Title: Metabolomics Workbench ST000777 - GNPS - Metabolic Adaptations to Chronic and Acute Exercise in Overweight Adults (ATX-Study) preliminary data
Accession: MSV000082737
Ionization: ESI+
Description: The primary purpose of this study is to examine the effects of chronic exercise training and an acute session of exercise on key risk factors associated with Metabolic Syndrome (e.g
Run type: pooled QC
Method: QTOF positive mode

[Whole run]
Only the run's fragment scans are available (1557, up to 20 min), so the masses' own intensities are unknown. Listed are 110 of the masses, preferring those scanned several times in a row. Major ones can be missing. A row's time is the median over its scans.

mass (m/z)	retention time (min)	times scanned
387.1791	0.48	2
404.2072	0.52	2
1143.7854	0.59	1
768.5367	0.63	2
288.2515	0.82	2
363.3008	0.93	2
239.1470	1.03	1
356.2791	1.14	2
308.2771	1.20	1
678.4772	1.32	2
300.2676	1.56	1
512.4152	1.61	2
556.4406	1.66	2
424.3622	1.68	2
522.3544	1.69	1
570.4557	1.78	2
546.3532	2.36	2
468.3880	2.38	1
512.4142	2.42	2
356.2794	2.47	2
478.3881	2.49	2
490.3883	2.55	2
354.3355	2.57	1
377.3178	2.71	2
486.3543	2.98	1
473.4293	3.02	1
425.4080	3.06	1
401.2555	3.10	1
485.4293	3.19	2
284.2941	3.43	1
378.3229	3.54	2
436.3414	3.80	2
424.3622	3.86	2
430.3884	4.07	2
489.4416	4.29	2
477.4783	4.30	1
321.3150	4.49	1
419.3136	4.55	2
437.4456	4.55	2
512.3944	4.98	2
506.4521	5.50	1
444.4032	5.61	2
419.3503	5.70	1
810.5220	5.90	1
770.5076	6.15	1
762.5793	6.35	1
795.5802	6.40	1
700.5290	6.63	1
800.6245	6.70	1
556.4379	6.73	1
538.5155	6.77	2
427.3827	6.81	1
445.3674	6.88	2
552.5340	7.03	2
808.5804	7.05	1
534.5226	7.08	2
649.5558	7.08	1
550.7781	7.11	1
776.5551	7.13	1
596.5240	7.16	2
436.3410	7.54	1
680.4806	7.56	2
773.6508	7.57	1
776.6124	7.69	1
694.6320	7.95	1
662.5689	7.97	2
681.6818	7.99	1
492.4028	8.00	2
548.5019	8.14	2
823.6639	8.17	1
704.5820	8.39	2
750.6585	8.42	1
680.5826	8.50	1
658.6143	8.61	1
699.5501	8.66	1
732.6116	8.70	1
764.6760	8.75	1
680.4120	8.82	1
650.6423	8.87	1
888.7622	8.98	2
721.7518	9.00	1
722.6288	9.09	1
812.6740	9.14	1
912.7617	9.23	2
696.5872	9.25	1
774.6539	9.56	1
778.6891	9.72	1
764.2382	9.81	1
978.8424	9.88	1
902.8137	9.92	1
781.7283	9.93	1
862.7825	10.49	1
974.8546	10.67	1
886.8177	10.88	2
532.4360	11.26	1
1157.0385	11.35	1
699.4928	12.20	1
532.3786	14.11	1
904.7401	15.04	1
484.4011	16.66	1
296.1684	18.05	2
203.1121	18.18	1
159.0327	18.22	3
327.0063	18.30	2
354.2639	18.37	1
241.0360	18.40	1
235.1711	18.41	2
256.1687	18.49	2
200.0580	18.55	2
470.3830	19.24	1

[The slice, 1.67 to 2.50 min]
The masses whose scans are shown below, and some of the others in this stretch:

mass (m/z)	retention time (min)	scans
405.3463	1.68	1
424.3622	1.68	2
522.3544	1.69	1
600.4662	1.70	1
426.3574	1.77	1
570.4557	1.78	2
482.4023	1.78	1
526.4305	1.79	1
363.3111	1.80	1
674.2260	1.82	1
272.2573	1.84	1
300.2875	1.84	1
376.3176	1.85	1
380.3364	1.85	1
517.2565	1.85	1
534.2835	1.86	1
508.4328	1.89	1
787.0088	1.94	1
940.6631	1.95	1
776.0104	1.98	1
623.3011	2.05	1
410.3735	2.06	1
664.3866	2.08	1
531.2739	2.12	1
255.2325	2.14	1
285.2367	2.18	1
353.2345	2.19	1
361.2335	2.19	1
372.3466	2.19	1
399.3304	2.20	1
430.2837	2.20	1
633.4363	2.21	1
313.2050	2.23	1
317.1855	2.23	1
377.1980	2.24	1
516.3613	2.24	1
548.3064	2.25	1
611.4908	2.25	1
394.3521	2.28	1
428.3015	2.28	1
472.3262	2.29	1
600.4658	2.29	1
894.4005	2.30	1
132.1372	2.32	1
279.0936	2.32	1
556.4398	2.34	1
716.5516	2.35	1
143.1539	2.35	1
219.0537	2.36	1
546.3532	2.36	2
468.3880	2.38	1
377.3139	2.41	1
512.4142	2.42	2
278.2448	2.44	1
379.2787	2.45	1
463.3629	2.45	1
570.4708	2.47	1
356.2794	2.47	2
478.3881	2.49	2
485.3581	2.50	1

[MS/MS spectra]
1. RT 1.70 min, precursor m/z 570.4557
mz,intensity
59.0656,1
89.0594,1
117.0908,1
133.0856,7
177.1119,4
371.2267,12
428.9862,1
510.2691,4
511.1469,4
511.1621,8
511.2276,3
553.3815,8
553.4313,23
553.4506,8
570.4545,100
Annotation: Tentative composition C29H64NO9+. This scan alone may not settle the call. Estimated probability 0.71.
Possible structures for C29H60O9 [M+NH4]+ (probability): CCCCCCCCCCCC(C)OCCOCCOCCOCCOCCOCCOCCOCCO 0.17; CCCCCCCCCCCCCOCCOCCOCCOCCOCCOCCOCCOCCO 0.09; CC(C)CCCCCCCCCCOCCOCCOCCOCCOCCOCCOCCOCCO 0.03; something else 0.71
Peak assignments: 89.0594: C4H9O2+; 133.0856: C6H13O3+; 177.1119: C8H17O4+; 371.2267: C16H35O9+ (C13H29N lost); 553.4313: C29H61O9+ (NH3 lost); 570.4545: precursor

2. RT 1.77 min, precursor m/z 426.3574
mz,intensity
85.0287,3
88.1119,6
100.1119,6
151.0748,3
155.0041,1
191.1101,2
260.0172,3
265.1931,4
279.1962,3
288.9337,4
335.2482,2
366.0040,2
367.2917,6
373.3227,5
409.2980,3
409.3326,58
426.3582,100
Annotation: Losses from the precursor: NH3 to 409.3326. Candidate ion formulas, none certain: C25H48NO4+ 0.82. Under C25H48NO4+: fragments: 409.3326 C25H45O4+, 151.0748 C9H11O2+, 85.0287 C4H5O2+. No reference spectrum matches.

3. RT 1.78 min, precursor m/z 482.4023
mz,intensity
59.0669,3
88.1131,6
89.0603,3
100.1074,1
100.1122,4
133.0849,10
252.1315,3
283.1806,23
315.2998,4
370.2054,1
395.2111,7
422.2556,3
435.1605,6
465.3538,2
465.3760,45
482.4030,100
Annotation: Tentative composition C25H56NO7+. The call may need more than this one scan.

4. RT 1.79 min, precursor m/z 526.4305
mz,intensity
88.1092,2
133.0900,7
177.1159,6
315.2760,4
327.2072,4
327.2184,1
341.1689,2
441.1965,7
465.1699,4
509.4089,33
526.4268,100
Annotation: Candidate ion formulas, none certain: C31H57N3NaO2+ 0.13. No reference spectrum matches.

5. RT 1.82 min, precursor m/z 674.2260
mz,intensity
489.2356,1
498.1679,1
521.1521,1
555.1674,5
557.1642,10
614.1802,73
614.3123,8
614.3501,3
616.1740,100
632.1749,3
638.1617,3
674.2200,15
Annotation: Formula: undetermined. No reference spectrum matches.

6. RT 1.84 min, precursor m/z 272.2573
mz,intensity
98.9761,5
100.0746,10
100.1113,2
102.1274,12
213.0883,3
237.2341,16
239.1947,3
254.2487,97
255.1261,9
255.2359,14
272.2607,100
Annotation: Losses from the precursor: H2O to 254.2487. Candidate ion formulas, none certain: C16H34NO2+ 0.89. The first would be C16H33NO2 as [M+H]+. Under C16H34NO2+: peaks explained: 254.2487 C16H32NO+, 102.1274 C6H16N+. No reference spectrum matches.

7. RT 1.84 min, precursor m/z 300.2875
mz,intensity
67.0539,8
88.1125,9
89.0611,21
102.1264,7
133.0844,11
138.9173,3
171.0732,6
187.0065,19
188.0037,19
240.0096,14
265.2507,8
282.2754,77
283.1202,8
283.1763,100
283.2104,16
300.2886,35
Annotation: Low-mass fragments fit 88.1125 C5H14N+, 67.0539 C5H7+. Formula: undetermined. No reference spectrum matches.

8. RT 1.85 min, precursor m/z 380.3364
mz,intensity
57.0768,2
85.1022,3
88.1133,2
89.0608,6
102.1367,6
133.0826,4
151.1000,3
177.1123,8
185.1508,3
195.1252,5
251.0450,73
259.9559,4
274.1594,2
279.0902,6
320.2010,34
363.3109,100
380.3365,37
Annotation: The ion is C20H46NO5+. This scan alone may not settle the call.

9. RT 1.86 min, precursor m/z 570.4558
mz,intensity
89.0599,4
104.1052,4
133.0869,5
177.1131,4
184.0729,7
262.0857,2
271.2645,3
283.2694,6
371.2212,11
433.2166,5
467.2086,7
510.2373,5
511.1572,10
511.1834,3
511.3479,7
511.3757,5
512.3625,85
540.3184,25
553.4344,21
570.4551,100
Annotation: Ion C29H64NO9+, likely [M+NH4]+ of C29H60O9; structure open.

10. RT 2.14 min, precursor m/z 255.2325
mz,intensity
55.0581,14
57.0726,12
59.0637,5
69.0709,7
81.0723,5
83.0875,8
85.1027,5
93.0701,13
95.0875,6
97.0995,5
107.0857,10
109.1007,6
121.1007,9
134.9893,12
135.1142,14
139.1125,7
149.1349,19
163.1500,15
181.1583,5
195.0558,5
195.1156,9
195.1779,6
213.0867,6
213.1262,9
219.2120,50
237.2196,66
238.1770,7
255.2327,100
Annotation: The ion is C16H31O2+. This scan alone may not settle the call.

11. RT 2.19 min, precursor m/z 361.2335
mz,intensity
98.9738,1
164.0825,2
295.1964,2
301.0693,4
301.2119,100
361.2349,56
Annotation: Tentative composition C20H34NaO4+. Another ion of the same compound would help confirm this.

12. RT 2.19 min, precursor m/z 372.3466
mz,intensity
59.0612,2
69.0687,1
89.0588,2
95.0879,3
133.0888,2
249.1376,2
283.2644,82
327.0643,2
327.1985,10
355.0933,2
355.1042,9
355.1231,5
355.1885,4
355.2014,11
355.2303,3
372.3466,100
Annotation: Candidate ion formulas, none certain: C22H46NO3+ 0.19. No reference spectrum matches.

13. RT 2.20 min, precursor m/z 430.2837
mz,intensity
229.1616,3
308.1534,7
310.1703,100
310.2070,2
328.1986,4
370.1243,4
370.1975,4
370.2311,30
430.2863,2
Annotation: Candidate ion formulas, none certain: C28H36N3O+ 0.46. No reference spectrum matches.

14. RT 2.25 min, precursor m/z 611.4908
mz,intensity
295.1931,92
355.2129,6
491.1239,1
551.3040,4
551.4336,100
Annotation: Candidate ion formulas, none certain: C42H63N2O+ 0.24. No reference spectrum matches.

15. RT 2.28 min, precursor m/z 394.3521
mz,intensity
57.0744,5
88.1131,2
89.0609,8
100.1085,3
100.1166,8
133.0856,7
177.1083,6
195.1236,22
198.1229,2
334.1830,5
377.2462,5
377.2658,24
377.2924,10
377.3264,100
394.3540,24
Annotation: Ion C21H48NO5+, likely [M+NH4]+ of C21H44O5; structure open. Estimated probability 0.83. Class: Organooxygen compounds. This scan alone may not settle the call.
Possible structures for C21H44O5 [M+NH4]+ (probability): 2-[2-[2-(2-tridecoxyethoxy)ethoxy]ethoxy]ethanol, CCCCCCCCCCCCCOCCOCCOCCOCCO 0.28; 2-[2-[2-[2-(11-methyldodecoxy)ethoxy]ethoxy]ethoxy]ethanol, CC(C)CCCCCCCCCCOCCOCCOCCOCCO 0.05; something else 0.67
Peak assignments: 195.1236: C8H19O5+ (C13H29N lost); 377.3264: C21H45O5+ (NH3 lost); 394.3540: precursor

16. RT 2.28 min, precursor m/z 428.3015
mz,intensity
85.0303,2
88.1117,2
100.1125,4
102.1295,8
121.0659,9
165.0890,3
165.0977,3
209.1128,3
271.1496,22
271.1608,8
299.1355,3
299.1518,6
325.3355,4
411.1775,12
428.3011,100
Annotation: Low-mass fragments fit 100.1125 C6H14N+, 88.1117 C5H14N+. Formula: undetermined. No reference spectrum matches.

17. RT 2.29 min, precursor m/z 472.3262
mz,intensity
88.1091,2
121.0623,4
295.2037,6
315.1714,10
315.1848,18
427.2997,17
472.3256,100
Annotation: Tentative composition C25H46NO7+. This scan alone may not settle the call.

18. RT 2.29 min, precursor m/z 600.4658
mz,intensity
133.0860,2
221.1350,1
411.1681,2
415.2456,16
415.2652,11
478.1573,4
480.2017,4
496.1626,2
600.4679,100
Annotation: Tentative composition C30H66NO10+.

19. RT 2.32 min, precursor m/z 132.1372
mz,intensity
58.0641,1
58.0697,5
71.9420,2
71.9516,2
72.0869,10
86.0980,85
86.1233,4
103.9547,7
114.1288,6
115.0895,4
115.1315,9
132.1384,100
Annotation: Tentative composition C7H18NO+. This scan alone may not settle the call.

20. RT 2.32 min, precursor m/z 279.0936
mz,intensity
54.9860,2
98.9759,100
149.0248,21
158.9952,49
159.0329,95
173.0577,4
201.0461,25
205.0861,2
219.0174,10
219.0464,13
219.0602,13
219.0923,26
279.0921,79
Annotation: The ion is C18H16OP+. Some main peaks are unassigned, so the spectrum may be mixed.

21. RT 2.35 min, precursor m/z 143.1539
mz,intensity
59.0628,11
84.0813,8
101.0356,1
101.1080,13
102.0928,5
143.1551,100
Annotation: Ion C8H19N2+, likely [M+H]+ of C8H18N2; structure open. Estimated probability 0.87. Class: Organonitrogen compounds.
Possible structures for C8H18N2 [M+H]+ (probability): N,N'-di(propan-2-yl)ethene-1,2-diamine, CC(C)NC=CNC(C)C 0.06; N,N'-di(propan-2-yl)ethanimidamide, CC(=NC(C)C)NC(C)C 0.06; something else 0.88
Peak assignments: 84.0813: C5H10N+ (C3H9N lost); 101.1080: C5H13N2+ (C3H6 lost); 143.1551: precursor

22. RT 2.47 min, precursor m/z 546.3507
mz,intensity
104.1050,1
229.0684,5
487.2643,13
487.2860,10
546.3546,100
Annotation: The ion is C26H54NNaO7P+. This scan alone may not settle the call.

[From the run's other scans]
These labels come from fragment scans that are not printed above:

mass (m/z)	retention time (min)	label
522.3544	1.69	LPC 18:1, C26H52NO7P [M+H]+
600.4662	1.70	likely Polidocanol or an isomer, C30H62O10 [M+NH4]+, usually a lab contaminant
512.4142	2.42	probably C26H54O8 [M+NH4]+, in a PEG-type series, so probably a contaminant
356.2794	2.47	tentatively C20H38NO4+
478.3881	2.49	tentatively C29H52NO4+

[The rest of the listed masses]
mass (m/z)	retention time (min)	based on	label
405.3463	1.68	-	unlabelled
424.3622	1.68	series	probably a PEG-type polymer or detergent, in a series 44.026 Da apart in neutral mass
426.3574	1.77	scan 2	unlabelled
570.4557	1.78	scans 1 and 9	probably C29H60O9 [M+NH4]+
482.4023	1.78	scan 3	tentatively C25H56NO7+
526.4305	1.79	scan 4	unlabelled
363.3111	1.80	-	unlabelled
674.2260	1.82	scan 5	unlabelled
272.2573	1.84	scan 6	unlabelled
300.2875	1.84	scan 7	unlabelled
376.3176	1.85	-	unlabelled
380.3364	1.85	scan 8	probably C20H46NO5+, in a PEG-type series, so probably a contaminant
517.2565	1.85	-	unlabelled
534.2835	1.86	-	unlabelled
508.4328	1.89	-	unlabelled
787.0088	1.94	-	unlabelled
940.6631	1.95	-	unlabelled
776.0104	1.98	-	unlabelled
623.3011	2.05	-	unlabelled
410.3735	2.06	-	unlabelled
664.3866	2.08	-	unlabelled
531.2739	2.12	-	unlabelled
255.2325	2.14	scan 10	probably C16H31O2+
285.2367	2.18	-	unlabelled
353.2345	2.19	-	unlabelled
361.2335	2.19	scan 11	tentatively C20H34NaO4+
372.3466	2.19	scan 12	unlabelled
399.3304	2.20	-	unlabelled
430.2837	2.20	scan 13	unlabelled
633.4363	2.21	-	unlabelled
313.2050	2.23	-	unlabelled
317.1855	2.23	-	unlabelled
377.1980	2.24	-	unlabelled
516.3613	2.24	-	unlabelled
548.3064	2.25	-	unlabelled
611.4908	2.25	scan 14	unlabelled
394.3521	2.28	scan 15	probably C21H44O5 [M+NH4]+
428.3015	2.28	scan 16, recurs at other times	unlabelled (perhaps background, or a peak's tail)
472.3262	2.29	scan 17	tentatively C25H46NO7+
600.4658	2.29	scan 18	tentatively C30H66NO10+, in a PEG-type series, so probably a contaminant
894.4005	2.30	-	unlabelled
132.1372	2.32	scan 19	tentatively C7H18NO+
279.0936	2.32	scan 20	probably C18H16OP+ (the spectrum may be mixed)
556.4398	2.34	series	probably a PEG-type polymer or detergent, in a series 44.026 Da apart in neutral mass
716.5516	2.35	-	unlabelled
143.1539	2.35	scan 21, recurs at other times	probably C8H18N2 [M+H]+ (perhaps background, or a peak's tail)
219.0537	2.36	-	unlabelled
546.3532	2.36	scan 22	probably C26H54NNaO7P+
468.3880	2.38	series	probably a PEG-type polymer or detergent, in a series 44.026 Da apart in neutral mass
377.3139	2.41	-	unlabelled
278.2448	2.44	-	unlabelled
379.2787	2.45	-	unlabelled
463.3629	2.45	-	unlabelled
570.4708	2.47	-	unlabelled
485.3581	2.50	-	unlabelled